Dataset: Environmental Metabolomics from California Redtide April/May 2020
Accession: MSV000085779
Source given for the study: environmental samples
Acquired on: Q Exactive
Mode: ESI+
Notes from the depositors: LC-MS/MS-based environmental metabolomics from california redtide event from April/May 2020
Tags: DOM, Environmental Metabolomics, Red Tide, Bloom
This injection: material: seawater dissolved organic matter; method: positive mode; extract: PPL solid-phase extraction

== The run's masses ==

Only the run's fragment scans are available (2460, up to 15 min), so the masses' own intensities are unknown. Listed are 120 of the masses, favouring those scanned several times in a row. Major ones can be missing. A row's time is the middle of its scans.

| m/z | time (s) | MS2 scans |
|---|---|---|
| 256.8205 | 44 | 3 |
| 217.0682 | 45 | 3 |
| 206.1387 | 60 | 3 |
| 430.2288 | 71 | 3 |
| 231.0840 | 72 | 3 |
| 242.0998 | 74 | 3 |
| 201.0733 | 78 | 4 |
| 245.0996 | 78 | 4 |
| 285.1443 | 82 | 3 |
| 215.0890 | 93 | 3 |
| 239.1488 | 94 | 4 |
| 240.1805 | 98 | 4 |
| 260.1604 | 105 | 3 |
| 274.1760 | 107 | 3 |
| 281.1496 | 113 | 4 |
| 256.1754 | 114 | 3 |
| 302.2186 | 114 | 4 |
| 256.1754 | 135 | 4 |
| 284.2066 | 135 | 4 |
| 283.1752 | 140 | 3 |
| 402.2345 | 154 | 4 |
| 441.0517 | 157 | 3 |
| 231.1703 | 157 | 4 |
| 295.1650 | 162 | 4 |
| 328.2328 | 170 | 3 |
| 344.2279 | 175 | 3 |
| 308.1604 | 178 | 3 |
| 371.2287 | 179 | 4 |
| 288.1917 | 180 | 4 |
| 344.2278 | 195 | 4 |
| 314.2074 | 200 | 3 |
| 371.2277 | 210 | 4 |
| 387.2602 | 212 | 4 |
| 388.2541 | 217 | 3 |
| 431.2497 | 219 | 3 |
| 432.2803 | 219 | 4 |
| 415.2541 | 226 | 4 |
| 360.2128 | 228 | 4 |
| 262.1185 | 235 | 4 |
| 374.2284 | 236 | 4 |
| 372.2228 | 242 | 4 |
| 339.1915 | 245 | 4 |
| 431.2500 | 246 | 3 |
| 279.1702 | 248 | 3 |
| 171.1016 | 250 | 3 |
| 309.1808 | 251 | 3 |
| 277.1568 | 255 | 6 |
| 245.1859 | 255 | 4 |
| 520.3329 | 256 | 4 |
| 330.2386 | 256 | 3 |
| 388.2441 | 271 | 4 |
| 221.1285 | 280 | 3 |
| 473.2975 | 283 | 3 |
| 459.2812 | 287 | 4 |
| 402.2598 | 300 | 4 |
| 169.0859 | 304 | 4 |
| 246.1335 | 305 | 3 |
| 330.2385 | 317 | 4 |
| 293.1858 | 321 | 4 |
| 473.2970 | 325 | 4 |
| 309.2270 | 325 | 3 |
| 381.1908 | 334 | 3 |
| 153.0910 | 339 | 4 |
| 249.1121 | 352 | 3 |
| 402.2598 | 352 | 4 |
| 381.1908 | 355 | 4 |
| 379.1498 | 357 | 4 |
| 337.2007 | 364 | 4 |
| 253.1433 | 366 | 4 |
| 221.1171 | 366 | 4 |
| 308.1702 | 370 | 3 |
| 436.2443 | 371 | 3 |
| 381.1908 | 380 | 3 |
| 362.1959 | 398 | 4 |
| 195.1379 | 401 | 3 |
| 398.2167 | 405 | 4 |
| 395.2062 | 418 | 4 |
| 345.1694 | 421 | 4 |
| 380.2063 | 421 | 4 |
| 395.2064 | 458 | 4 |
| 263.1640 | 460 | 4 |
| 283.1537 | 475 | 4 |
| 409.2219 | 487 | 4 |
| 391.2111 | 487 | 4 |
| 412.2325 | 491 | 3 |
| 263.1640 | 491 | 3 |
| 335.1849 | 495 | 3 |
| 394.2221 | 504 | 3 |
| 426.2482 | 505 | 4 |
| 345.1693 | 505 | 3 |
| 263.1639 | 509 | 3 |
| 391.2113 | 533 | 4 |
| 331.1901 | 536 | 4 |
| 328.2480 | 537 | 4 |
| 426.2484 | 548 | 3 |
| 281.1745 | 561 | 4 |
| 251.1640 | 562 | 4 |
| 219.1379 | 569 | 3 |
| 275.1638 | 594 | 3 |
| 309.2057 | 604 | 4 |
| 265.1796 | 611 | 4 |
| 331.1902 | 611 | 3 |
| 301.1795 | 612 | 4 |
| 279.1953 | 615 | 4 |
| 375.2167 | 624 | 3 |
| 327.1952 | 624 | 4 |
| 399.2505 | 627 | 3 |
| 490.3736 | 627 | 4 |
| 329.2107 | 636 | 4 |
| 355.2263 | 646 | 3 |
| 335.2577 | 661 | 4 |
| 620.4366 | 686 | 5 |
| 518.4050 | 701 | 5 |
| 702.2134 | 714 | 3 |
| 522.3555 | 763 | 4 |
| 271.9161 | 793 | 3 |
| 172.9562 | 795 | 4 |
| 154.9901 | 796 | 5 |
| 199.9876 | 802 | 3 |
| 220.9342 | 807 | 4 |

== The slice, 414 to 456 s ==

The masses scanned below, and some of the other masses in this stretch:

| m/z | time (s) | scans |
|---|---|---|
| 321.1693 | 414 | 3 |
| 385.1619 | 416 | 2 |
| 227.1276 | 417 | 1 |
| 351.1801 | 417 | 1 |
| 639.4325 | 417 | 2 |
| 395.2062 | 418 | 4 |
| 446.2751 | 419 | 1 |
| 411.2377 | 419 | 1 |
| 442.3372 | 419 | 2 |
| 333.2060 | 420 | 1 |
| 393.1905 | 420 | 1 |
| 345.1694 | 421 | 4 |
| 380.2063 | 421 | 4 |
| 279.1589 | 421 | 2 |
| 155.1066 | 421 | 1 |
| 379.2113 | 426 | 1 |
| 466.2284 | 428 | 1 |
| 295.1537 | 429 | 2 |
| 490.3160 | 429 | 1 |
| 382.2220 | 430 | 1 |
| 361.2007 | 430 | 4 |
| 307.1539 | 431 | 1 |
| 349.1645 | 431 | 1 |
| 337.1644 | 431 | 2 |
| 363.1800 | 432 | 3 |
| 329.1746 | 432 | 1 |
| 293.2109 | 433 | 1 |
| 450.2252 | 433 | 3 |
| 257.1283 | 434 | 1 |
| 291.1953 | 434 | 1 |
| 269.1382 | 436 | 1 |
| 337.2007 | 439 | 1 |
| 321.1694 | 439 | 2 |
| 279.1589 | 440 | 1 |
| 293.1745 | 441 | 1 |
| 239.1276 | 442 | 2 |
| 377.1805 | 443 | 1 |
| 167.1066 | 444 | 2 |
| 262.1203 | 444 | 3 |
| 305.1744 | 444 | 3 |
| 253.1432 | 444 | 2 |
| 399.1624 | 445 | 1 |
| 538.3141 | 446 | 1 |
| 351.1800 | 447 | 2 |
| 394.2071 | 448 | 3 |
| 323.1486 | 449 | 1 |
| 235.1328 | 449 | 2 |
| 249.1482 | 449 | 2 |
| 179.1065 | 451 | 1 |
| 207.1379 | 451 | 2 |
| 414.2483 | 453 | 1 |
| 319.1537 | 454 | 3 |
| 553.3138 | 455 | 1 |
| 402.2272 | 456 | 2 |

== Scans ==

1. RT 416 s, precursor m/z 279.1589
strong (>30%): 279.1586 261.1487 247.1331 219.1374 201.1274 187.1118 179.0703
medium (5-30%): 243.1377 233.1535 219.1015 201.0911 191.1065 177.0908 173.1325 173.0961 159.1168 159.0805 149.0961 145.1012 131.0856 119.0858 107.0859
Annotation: C16H23O4+; most likely C16H22O4 as [M+H]+. No structure assigned.
Assigned peaks: 107.0859 C8H11+; 119.0858 C9H11+; 149.0961 C10H13O+; 159.0805 C11H11O+; 159.1168 C12H15+; 173.0961 C12H13O+; 173.1325 C13H17+; 177.0908 C11H13O2+; 179.0703 C10H11O3+; 187.1118 C13H15O+ (loss of C3H8O3); 191.1065 C12H15O2+ (loss of C4H8O2); 201.0911 C13H13O2+; 201.1274 C14H17O+ (loss of C2H6O3); 219.1015 C13H15O3+ (loss of C3H8O); 219.1374 C14H19O2+ (loss of C2H4O2); 233.1535 C15H21O2+ (loss of CH2O2); 243.1377 C16H19O2+ (loss of 2 H2O); 247.1331 C15H19O3+ (loss of CH4O); 261.1487 C16H21O3+ (loss of H2O); 279.1586 C16H23O4+ (precursor)

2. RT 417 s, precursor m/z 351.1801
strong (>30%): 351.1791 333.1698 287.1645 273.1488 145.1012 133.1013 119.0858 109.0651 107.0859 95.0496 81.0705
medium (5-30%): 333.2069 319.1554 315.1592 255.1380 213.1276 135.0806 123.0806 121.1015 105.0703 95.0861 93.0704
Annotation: C19H27O6+; most likely C19H26O6 as [M+H]+. No structure assigned.
Assigned peaks: 81.0705 C6H9+; 93.0704 C7H9+; 95.0496 C6H7O+; 95.0861 C7H11+; 105.0703 C8H9+; 107.0859 C8H11+; 109.0651 C7H9O+; 119.0858 C9H11+; 123.0806 C8H11O+; 213.1276 C15H17O+; 255.1380 C17H19O2+; 273.1488 C17H21O3+ (loss of C2H6O3); 287.1645 C18H23O3+ (loss of CH2O2 + H2O); 315.1592 C19H23O4+ (loss of 2 H2O); 333.1698 C19H25O5+ (loss of H2O); 351.1791 C19H27O6+ (precursor)

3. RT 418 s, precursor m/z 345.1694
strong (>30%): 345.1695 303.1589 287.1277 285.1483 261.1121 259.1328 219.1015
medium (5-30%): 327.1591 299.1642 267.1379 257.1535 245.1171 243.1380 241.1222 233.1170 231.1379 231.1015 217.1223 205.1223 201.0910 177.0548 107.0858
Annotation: The ion is C20H25O5+.
Assigned peaks: 107.0858 C8H11+; 177.0548 C10H9O3+; 201.0910 C13H13O2+; 205.1223 C13H17O2+; 217.1223 C14H17O2+; 219.1015 C13H15O3+; 231.1015 C14H15O3+; 231.1379 C15H19O2+; 233.1170 C14H17O3+; 241.1222 C16H17O2+; 243.1380 C16H19O2+; 245.1171 C15H17O3+; 257.1535 C17H21O2+ (loss of C3H4O3); 259.1328 C16H19O3+ (loss of C4H6O2); 261.1121 C15H17O4+ (loss of C5H8O); 267.1379 C18H19O2+ (loss of C2H6O3); 285.1483 C18H21O3+ (loss of C2H4O2); 287.1277 C17H19O4+ (loss of C3H6O); 299.1642 C19H23O3+ (loss of CH2O2); 303.1589 C18H23O4+ (loss of C2H2O); 327.1591 C20H23O4+ (loss of H2O); 345.1695 C20H25O5+ (precursor)

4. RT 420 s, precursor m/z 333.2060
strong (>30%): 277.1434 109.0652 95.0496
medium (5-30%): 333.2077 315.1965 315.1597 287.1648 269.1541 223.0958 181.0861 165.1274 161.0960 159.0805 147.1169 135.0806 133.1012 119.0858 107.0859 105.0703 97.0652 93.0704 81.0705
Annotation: The ion is C20H29O4+.
Assigned peaks: 81.0705 C6H9+; 93.0704 C7H9+; 95.0496 C6H7O+; 97.0652 C6H9O+; 105.0703 C8H9+; 107.0859 C8H11+; 109.0652 C7H9O+; 119.0858 C9H11+; 147.1169 C11H15+; 159.0805 C11H11O+; 161.0960 C11H13O+; 165.1274 C11H17O+; 181.0861 C10H13O3+; 223.0958 C12H15O4+; 269.1541 C18H21O2+; 277.1434 C16H21O4+ (loss of C4H8); 287.1648 C18H23O3+ (loss of C2H6O); 315.1965 C20H27O3+ (loss of H2O); 333.2077 C20H29O4+ (precursor)

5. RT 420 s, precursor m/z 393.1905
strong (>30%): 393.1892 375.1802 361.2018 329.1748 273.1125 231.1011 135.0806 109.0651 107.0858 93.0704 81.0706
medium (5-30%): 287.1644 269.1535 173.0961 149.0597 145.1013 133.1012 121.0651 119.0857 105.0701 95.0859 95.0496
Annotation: C21H29O7+; most likely C21H28O7 as [M+H]+. No structure assigned.
Assigned peaks: 81.0706 C6H9+; 93.0704 C7H9+; 95.0496 C6H7O+; 95.0859 C7H11+; 105.0701 C8H9+; 107.0858 C8H11+; 109.0651 C7H9O+; 119.0857 C9H11+; 121.0651 C8H9O+; 149.0597 C9H9O2+; 173.0961 C12H13O+; 231.1011 C14H15O3+; 269.1535 C18H21O2+; 273.1125 C16H17O4+; 287.1644 C18H23O3+; 329.1748 C20H25O4+ (loss of CH2O2 + H2O); 375.1802 C21H27O6+ (loss of H2O); 393.1892 C21H29O7+ (precursor)
Chance of each structure for C21H28O7 [M+H]+: COC1=C(C)C2CC(=O)OC3C(O)C4C(C)CC(O)C(=O)C4(C)C(C1=O)C23C (0.07); Picrasin G, COC1=C(C)C2(O)CC(=O)OC3CC4C(C)CC(O)C(=O)C4(C)C(C1=O)C32C (0.05); Nothospondin, COC1=C(C)C2CC(=O)OC3CC4C(C)C(O)C(O)C(=O)C4(C)C(C1=O)C32C (0.04); COC1C(=O)C=C(C)C2CC3OC(=O)CC4C(C)C(O)C5(O)OCC34C5C21C (0.03); none of these (0.81)

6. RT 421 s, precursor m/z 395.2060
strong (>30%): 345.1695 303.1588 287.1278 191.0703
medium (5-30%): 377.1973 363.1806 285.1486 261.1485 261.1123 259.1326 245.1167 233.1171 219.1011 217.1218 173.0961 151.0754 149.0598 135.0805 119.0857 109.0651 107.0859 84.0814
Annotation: Level 4: C21H30O7 | [M+H]+.
Assigned peaks: 107.0859 C8H11+; 109.0651 C7H9O+; 119.0857 C9H11+; 149.0598 C9H9O2+; 151.0754 C9H11O2+; 173.0961 C12H13O+; 191.0703 C11H11O3+; 217.1218 C14H17O2+; 219.1011 C13H15O3+; 233.1171 C14H17O3+; 245.1167 C15H17O3+; 259.1326 C16H19O3+; 261.1123 C15H17O4+; 261.1485 C16H21O3+; 285.1486 C18H21O3+; 303.1588 C18H23O4+ (loss of C3H8O3); 345.1695 C20H25O5+; 363.1806 C20H27O6+ (loss of CH4O); 377.1973 C21H29O6+ (loss of H2O)

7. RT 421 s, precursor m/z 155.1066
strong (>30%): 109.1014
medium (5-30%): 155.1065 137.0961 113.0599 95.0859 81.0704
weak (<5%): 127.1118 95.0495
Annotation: C9H15O2+; most likely C9H14O2 as [M+H]+. No structure assigned.
Assigned peaks: 81.0704 C6H9+ (loss of C3H6O2); 95.0859 C7H11+ (loss of C2H4O2); 109.1014 C8H13+ (loss of CH2O2); 113.0599 C6H9O2+ (loss of C3H6); 137.0961 C9H13O+ (loss of H2O); 155.1065 C9H15O2+ (precursor)
Chance of each structure for C9H14O2 [M+H]+: 2-nonen-4-olide, CCCCCC1C=CC(=O)O1 (0.43); 2-butan-2-yl-2,3-dihydropyran-6-one, CCC(C)C1CC=CC(=O)O1 (0.05); 2-butyl-3-methyl-2H-furan-5-one, CCCCC1OC(=O)C=C1C (0.03); none of these (0.49)

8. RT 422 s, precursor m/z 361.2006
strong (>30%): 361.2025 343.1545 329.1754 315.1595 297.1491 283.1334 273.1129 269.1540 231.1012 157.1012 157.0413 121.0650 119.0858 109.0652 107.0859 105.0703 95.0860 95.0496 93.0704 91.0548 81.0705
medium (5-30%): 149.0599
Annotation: The ion is C21H29O5+.
Assigned peaks: 81.0705 C6H9+; 91.0548 C7H7+; 93.0704 C7H9+; 95.0496 C6H7O+; 95.0860 C7H11+; 105.0703 C8H9+; 107.0859 C8H11+; 109.0652 C7H9O+; 119.0858 C9H11+; 121.0650 C8H9O+; 149.0599 C9H9O2+; 157.1012 C12H13+; 231.1012 C14H15O3+; 269.1540 C18H21O2+ (loss of C3H8O3); 273.1129 C16H17O4+ (loss of C5H12O); 283.1334 C18H19O3+; 297.1491 C19H21O3+; 315.1595 C19H23O4+ (loss of C2H6O); 329.1754 C20H25O4+ (loss of CH4O); 361.2025 C21H29O5+ (precursor)

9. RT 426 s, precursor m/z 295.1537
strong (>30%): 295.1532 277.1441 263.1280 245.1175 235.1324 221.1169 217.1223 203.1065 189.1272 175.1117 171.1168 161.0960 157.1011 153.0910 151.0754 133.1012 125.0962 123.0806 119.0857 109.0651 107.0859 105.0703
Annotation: The ion is C16H23O5+.
Assigned peaks: 105.0703 C8H9+; 107.0859 C8H11+; 109.0651 C7H9O+; 119.0857 C9H11+; 123.0806 C8H11O+; 125.0962 C8H13O+; 151.0754 C9H11O2+; 153.0910 C9H13O2+; 157.1011 C12H13+; 161.0960 C11H13O+; 171.1168 C13H15+; 175.1117 C12H15O+; 189.1272 C13H17O+; 203.1065 C13H15O2+ (loss of C3H8O3); 217.1223 C14H17O2+ (loss of C2H6O3); 221.1169 C13H17O3+ (loss of C3H6O2); 235.1324 C14H19O3+ (loss of C2H4O2); 245.1175 C15H17O3+; 263.1280 C15H19O4+ (loss of CH4O); 277.1441 C16H21O4+ (loss of H2O); 295.1532 C16H23O5+ (precursor)

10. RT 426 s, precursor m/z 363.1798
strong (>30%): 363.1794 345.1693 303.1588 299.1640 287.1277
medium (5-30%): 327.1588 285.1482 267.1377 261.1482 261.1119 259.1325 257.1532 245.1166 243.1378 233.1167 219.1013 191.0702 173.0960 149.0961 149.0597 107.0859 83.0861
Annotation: The ion is C20H27O6+.
Assigned peaks: 83.0861 C6H11+; 107.0859 C8H11+; 149.0597 C9H9O2+; 149.0961 C10H13O+; 173.0960 C12H13O+; 191.0702 C11H11O3+; 219.1013 C13H15O3+; 233.1167 C14H17O3+; 243.1378 C16H19O2+; 245.1166 C15H17O3+; 257.1532 C17H21O2+; 259.1325 C16H19O3+; 261.1119 C15H17O4+; 261.1482 C16H21O3+; 267.1377 C18H19O2+; 285.1482 C18H21O3+ (loss of C2H6O3); 287.1277 C17H19O4+ (loss of C3H8O2); 299.1640 C19H23O3+ (loss of CH2O2 + H2O); 303.1588 C18H23O4+ (loss of C2H4O2); 327.1588 C20H23O4+ (loss of 2 H2O); 345.1693 C20H25O5+ (loss of H2O); 363.1794 C20H27O6+ (precursor)

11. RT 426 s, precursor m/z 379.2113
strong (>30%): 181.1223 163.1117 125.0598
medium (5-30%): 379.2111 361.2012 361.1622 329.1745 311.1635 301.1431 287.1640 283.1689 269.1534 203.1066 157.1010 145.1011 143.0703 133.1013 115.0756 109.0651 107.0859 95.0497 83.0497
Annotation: The ion is C21H31O6+.
Assigned peaks: 83.0497 C5H7O+; 95.0497 C6H7O+; 107.0859 C8H11+; 109.0651 C7H9O+; 115.0756 C6H11O2+; 125.0598 C7H9O2+; 143.0703 C7H11O3+; 157.1010 C12H13+; 163.1117 C11H15O+; 181.1223 C11H17O2+; 203.1066 C13H15O2+; 269.1534 C18H21O2+; 283.1689 C19H23O2+; 287.1640 C18H23O3+ (loss of C3H8O3); 301.1431 C18H21O4+; 311.1635 C20H23O3+; 329.1745 C20H25O4+; 361.2012 C21H29O5+ (loss of H2O); 379.2111 C21H31O6+ (precursor)

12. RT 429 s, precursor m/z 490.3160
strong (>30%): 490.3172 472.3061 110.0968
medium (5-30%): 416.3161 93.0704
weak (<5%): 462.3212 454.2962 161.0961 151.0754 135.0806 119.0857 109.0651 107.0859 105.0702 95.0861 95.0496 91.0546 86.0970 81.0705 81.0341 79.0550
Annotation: The ion is C28H44NO6+.
Assigned peaks: 81.0705 C6H9+; 91.0546 C7H7+; 93.0704 C7H9+; 95.0496 C6H7O+; 109.0651 C7H9O+; 110.0968 C7H12N+; 416.3161 C26H42NO3+ (loss of C2H2O3); 472.3061 C28H42NO5+ (loss of H2O); 490.3172 C28H44NO6+ (precursor)

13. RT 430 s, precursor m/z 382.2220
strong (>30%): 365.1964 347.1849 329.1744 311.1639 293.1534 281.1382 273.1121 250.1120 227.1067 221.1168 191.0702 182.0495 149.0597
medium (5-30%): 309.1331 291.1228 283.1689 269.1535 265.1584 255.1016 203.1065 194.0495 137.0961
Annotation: C20H32NO6+; most likely C20H28O6 as [M+NH4]+. No structure assigned.
Assigned peaks: 137.0961 C9H13O+; 149.0597 C9H9O2+; 191.0702 C11H11O3+; 203.1065 C13H15O2+; 221.1168 C13H17O3+; 265.1584 C19H21O+; 269.1535 C18H21O2+; 281.1382 C15H21O5+; 283.1689 C19H23O2+; 293.1534 C20H21O2+; 309.1331 C16H21O6+ (loss of C4H11N); 311.1639 C20H23O3+; 329.1744 C20H25O4+ (loss of 2 H2O + NH3); 347.1849 C20H27O5+ (loss of H2O + NH3); 365.1964 C20H29O6+ (loss of NH3)

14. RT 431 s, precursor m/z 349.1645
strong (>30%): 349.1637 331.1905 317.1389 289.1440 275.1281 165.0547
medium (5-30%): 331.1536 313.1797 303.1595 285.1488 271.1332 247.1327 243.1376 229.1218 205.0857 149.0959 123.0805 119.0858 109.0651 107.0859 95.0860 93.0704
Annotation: The ion is C19H25O6+.
Assigned peaks: 93.0704 C7H9+; 95.0860 C7H11+; 107.0859 C8H11+; 109.0651 C7H9O+; 119.0858 C9H11+; 123.0805 C8H11O+; 149.0959 C10H13O+; 165.0547 C9H9O3+; 205.0857 C12H13O3+; 229.1218 C15H17O2+; 243.1376 C16H19O2+; 247.1327 C15H19O3+; 271.1332 C17H19O3+ (loss of C2H6O3); 275.1281 C16H19O4+ (loss of C3H6O2); 285.1488 C18H21O3+ (loss of CH2O2 + H2O); 289.1440 C17H21O4+ (loss of C2H4O2); 303.1595 C18H23O4+ (loss of CH2O2); 317.1389 C18H21O5+ (loss of CH4O); 331.1536 C19H23O5+ (loss of H2O); 349.1637 C19H25O6+ (precursor)

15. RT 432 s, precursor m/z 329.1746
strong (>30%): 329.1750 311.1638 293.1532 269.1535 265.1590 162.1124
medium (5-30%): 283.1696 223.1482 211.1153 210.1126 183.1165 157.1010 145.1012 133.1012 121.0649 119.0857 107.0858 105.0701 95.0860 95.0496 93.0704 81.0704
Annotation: Elutes with scan 13, and together they fit one molecule, C20H28O6, as [M+NH4]+ there and [M+H-2H2O]+ here. So this ion is probably C20H25O4+.
Assigned peaks: 81.0704 C6H9+; 93.0704 C7H9+; 95.0496 C6H7O+; 95.0860 C7H11+; 105.0701 C8H9+; 107.0858 C8H11+; 119.0857 C9H11+; 121.0649 C8H9O+; 157.1010 C12H13+; 183.1165 C14H15+; 223.1482 C17H19+; 265.1590 C19H21O+ (loss of CH2O2 + H2O); 269.1535 C18H21O2+ (loss of C2H4O2); 283.1696 C19H23O2+ (loss of CH2O2); 293.1532 C20H21O2+ (loss of 2 H2O); 311.1638 C20H23O3+ (loss of H2O); 329.1750 C20H25O4+ (precursor)

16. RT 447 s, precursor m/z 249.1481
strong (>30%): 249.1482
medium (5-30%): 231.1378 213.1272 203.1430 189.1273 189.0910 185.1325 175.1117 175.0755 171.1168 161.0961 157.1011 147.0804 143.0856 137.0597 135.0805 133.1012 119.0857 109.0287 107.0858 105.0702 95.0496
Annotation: The ion is C15H21O3+.
Assigned peaks: 95.0496 C6H7O+; 105.0702 C8H9+; 107.0858 C8H11+; 109.0287 C6H5O2+; 119.0857 C9H11+; 137.0597 C8H9O2+; 143.0856 C11H11+; 147.0804 C10H11O+; 157.1011 C12H13+ (loss of C3H8O3); 161.0961 C11H13O+ (loss of C4H8O2); 171.1168 C13H15+ (loss of C2H6O3); 175.0755 C11H11O2+ (loss of C4H10O); 175.1117 C12H15O+ (loss of C3H6O2); 185.1325 C14H17+ (loss of CH2O2 + H2O); 189.0910 C12H13O2+ (loss of C3H8O); 189.1273 C13H17O+ (loss of C2H4O2); 203.1430 C14H19O+ (loss of CH2O2); 213.1272 C15H17O+ (loss of 2 H2O); 231.1378 C15H19O2+ (loss of H2O); 249.1482 C15H21O3+ (precursor)

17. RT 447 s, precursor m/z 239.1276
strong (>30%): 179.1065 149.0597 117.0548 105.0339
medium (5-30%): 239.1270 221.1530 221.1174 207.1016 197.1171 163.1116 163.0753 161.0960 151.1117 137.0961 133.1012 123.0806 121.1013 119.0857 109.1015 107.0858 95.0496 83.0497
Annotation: C13H19O4+; most likely C13H18O4 as [M+H]+. No structure assigned.
Assigned peaks: 83.0497 C5H7O+; 95.0496 C6H7O+; 105.0339 C7H5O+; 107.0858 C8H11+; 109.1015 C8H13+; 117.0548 C5H9O3+; 119.0857 C9H11+; 123.0806 C8H11O+; 137.0961 C9H13O+; 149.0597 C9H9O2+ (loss of C4H10O2); 151.1117 C10H15O+ (loss of C3H4O3); 161.0960 C11H13O+ (loss of C2H6O3); 163.0753 C10H11O2+ (loss of C3H8O2); 163.1116 C11H15O+ (loss of C2H4O3); 179.1065 C11H15O2+ (loss of C2H4O2); 197.1171 C11H17O3+ (loss of C2H2O); 207.1016 C12H15O3+ (loss of CH4O); 221.1174 C13H17O3+ (loss of H2O); 239.1270 C13H19O4+ (precursor)
Chance of each structure for C13H18O4 [M+H]+: 2-(2-ethoxyethoxy)ethyl benzoate, CCOCCOCCOC(=O)c1ccccc1 (0.10); none of these (0.90)

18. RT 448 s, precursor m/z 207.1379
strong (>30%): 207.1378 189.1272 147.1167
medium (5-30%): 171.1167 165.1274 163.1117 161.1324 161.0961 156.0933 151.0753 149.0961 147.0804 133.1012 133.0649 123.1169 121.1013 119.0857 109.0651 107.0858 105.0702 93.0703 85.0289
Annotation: The ion is C13H19O2+.
Assigned peaks: 85.0289 C4H5O2+; 93.0703 C7H9+; 105.0702 C8H9+; 107.0858 C8H11+; 109.0651 C7H9O+ (loss of C6H10O); 119.0857 C9H11+ (loss of C4H8O2); 123.1169 C9H15+ (loss of C4H4O2); 133.0649 C9H9O+ (loss of C4H10O); 147.0804 C10H11O+ (loss of C3H8O); 147.1167 C11H15+ (loss of C2H4O2); 149.0961 C10H13O+ (loss of C3H6O); 151.0753 C9H11O2+ (loss of C4H8); 156.0933 C12H12+•; 161.0961 C11H13O+ (loss of C2H6O); 161.1324 C12H17+ (loss of CH2O2); 163.1117 C11H15O+ (loss of C2H4O); 165.1274 C11H17O+ (loss of C2H2O); 171.1167 C13H15+ (loss of 2 H2O); 189.1272 C13H17O+ (loss of H2O); 207.1378 C13H19O2+ (precursor)

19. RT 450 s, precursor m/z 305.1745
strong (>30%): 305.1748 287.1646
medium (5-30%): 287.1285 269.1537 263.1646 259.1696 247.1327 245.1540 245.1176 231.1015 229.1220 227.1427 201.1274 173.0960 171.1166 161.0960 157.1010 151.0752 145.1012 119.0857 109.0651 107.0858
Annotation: The ion is C18H25O4+.
Assigned peaks: 107.0858 C8H11+; 109.0651 C7H9O+; 119.0857 C9H11+; 151.0752 C9H11O2+; 157.1010 C12H13+; 161.0960 C11H13O+; 171.1166 C13H15+; 173.0960 C12H13O+; 201.1274 C14H17O+; 227.1427 C16H19O+ (loss of C2H6O3); 229.1220 C15H17O2+ (loss of C3H8O2); 231.1015 C14H15O3+ (loss of C4H10O); 245.1176 C15H17O3+ (loss of C3H8O); 245.1540 C16H21O2+ (loss of C2H4O2); 247.1327 C15H19O3+ (loss of C3H6O); 259.1696 C17H23O2+ (loss of CH2O2); 263.1646 C16H23O3+ (loss of C2H2O); 269.1537 C18H21O2+ (loss of 2 H2O); 287.1646 C18H23O3+ (loss of H2O); 305.1748 C18H25O4+ (precursor)

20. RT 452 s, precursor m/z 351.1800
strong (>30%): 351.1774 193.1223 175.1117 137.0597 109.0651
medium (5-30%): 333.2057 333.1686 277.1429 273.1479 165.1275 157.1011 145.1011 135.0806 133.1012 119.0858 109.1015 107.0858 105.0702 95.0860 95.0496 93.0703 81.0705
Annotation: The ion is C19H27O6+.
Assigned peaks: 81.0705 C6H9+; 93.0703 C7H9+; 95.0496 C6H7O+; 95.0860 C7H11+; 105.0702 C8H9+; 107.0858 C8H11+; 109.0651 C7H9O+; 109.1015 C8H13+; 119.0858 C9H11+; 137.0597 C8H9O2+; 157.1011 C12H13+; 165.1275 C11H17O+; 175.1117 C12H15O+; 193.1223 C12H17O2+; 273.1479 C17H21O3+ (loss of C2H6O3); 277.1429 C16H21O4+ (loss of C3H6O2); 351.1774 C19H27O6+ (precursor)

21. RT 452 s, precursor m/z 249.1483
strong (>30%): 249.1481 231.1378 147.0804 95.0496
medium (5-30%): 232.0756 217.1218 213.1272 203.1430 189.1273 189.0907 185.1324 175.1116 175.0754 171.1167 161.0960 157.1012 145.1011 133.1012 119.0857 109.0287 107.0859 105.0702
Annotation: The ion is C15H21O3+.
Assigned peaks: 95.0496 C6H7O+; 105.0702 C8H9+; 107.0859 C8H11+; 109.0287 C6H5O2+; 119.0857 C9H11+; 147.0804 C10H11O+; 157.1012 C12H13+ (loss of C3H8O3); 161.0960 C11H13O+ (loss of C4H8O2); 171.1167 C13H15+ (loss of C2H6O3); 175.0754 C11H11O2+ (loss of C4H10O); 175.1116 C12H15O+ (loss of C3H6O2); 185.1324 C14H17+ (loss of CH2O2 + H2O); 189.0907 C12H13O2+ (loss of C3H8O); 189.1273 C13H17O+ (loss of C2H4O2); 203.1430 C14H19O+ (loss of CH2O2); 213.1272 C15H17O+ (loss of 2 H2O); 217.1218 C14H17O2+ (loss of CH4O); 231.1378 C15H19O2+ (loss of H2O); 249.1481 C15H21O3+ (precursor)

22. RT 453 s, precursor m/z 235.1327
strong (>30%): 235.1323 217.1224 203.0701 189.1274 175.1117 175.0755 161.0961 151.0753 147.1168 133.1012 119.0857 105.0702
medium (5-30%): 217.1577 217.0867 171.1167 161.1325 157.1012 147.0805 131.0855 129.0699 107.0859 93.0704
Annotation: The ion is C14H19O3+.
Assigned peaks: 93.0704 C7H9+; 105.0702 C8H9+; 107.0859 C8H11+; 119.0857 C9H11+; 129.0699 C10H9+; 147.0805 C10H11O+ (loss of C4H8O2); 147.1168 C11H15+ (loss of C3H4O3); 151.0753 C9H11O2+ (loss of C5H8O); 157.1012 C12H13+ (loss of C2H6O3); 161.0961 C11H13O+ (loss of C3H6O2); 161.1325 C12H17+ (loss of C2H2O3); 171.1167 C13H15+ (loss of CH2O2 + H2O); 175.0755 C11H11O2+ (loss of C3H8O); 175.1117 C12H15O+ (loss of C2H4O2); 189.1274 C13H17O+ (loss of CH2O2); 217.1224 C14H17O2+ (loss of H2O); 235.1323 C14H19O3+ (precursor)

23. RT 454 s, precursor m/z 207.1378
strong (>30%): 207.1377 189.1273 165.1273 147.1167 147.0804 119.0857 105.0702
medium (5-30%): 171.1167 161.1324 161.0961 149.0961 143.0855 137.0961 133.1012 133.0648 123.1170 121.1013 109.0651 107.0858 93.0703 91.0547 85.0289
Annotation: The ion is C13H19O2+.
Assigned peaks: 85.0289 C4H5O2+; 91.0547 C7H7+; 93.0703 C7H9+; 105.0702 C8H9+; 107.0858 C8H11+; 109.0651 C7H9O+ (loss of C6H10O); 119.0857 C9H11+ (loss of C4H8O2); 123.1170 C9H15+ (loss of C4H4O2); 133.0648 C9H9O+ (loss of C4H10O); 137.0961 C9H13O+ (loss of C4H6O); 143.0855 C11H11+; 147.0804 C10H11O+ (loss of C3H8O); 147.1167 C11H15+ (loss of C2H4O2); 149.0961 C10H13O+ (loss of C3H6O); 161.0961 C11H13O+ (loss of C2H6O); 161.1324 C12H17+ (loss of CH2O2); 165.1273 C11H17O+ (loss of C2H2O); 171.1167 C13H15+ (loss of 2 H2O); 189.1273 C13H17O+ (loss of H2O); 207.1377 C13H19O2+ (precursor)

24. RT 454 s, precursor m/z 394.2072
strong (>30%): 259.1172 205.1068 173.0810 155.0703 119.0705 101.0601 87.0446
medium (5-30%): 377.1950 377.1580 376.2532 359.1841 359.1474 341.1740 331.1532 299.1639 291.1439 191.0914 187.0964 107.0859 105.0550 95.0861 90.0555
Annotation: C17H32NO9+; most likely C17H28O9 as [M+NH4]+. No structure assigned. Class: Carboxylic acids and derivatives.
Assigned peaks: 87.0446 C4H7O2+; 95.0861 C7H11+; 101.0601 C5H9O2+; 105.0550 C4H9O3+; 107.0859 C8H11+; 119.0705 C5H11O3+; 155.0703 C8H11O3+; 173.0810 C8H13O4+; 187.0964 C9H15O4+; 191.0914 C8H15O5+; 205.1068 C9H17O5+; 259.1172 C12H19O6+; 291.1439 C13H23O7+

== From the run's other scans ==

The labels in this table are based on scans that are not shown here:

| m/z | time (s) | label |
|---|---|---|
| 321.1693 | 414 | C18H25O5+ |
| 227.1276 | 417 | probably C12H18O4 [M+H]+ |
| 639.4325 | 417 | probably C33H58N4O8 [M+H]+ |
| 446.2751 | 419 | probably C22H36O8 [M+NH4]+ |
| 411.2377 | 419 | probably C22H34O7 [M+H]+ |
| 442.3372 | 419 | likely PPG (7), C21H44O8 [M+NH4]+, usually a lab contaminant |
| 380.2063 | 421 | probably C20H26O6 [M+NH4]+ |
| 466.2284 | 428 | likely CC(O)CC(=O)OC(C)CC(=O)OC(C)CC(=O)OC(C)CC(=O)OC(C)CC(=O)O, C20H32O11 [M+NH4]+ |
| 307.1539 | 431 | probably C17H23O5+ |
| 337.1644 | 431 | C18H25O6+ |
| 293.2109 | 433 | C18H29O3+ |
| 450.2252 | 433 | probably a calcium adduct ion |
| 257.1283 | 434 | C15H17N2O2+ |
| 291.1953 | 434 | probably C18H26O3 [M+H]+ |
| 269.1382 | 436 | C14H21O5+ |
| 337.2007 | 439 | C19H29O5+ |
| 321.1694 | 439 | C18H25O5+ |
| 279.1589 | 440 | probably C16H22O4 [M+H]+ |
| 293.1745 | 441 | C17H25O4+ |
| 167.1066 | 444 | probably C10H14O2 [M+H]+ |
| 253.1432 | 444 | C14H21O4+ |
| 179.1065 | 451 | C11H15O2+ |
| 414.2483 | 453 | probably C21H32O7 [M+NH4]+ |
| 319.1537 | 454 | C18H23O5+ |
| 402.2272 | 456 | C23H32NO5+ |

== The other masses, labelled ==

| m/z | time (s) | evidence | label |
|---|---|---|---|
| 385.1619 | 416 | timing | probably [M+Na]+ of the molecule that gives 380.2063 (C20H26O6) |
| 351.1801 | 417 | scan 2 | probably C19H26O6 [M+H]+ |
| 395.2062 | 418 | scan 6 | probably C21H30O7 [M+H]+ |
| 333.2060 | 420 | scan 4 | C20H29O4+ |
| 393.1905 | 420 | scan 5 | probably C21H28O7 [M+H]+ |
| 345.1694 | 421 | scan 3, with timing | probably [M+H-H2O]+ of the molecule that gives 380.2063 (C20H26O6) |
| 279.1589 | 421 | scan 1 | probably C16H22O4 [M+H]+ |
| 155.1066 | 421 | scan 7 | probably C9H14O2 [M+H]+ |
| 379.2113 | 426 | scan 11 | C21H31O6+ |
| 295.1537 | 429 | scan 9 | C16H23O5+ |
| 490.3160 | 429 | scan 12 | C28H44NO6+ |
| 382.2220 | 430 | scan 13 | probably C20H28O6 [M+NH4]+ |
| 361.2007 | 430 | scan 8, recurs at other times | C21H29O5+ (perhaps background, or a peak's tail) |
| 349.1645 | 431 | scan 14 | C19H25O6+ |
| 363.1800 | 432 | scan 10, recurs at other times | C20H27O6+ (perhaps background, or a peak's tail) |
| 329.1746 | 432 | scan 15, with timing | probably [M+H-2H2O]+ of the molecule that gives 382.2220 (C20H28O6) |
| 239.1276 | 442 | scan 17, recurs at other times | probably C13H18O4 [M+H]+ (perhaps background, or a peak's tail) |
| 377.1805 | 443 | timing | probably [M+H]+ of the molecule that gives 394.2071 (C17H28O9) |
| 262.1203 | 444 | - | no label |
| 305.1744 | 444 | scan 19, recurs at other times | C18H25O4+ (perhaps background, or a peak's tail) |
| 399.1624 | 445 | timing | probably [M+Na]+ of the molecule that gives 394.2071 (C17H28O9) |
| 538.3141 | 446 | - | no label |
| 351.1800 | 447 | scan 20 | C19H27O6+ |
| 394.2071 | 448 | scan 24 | probably C17H28O9 [M+NH4]+ |
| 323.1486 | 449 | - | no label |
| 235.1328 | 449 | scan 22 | C14H19O3+ |
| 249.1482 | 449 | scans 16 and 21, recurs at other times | C15H21O3+ (perhaps background, or a peak's tail) |
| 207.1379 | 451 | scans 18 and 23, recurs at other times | C13H19O2+ (perhaps background, or a peak's tail) |
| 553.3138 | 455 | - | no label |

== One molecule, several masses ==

- At 421 s, 3 masses probably come from one molecule, C20H26O6: 380.2063 [M+NH4]+, 385.1619 [M+Na]+ and 345.1694 [M+H-H2O]+.
- At 430 s, 2 masses probably come from one molecule, C20H28O6: 382.2220 [M+NH4]+ and 329.1746 [M+H-2H2O]+.
- At 448 s, 3 masses probably come from one molecule, C17H28O9: 394.2071 [M+NH4]+, 377.1805 [M+H]+ and 399.1624 [M+Na]+.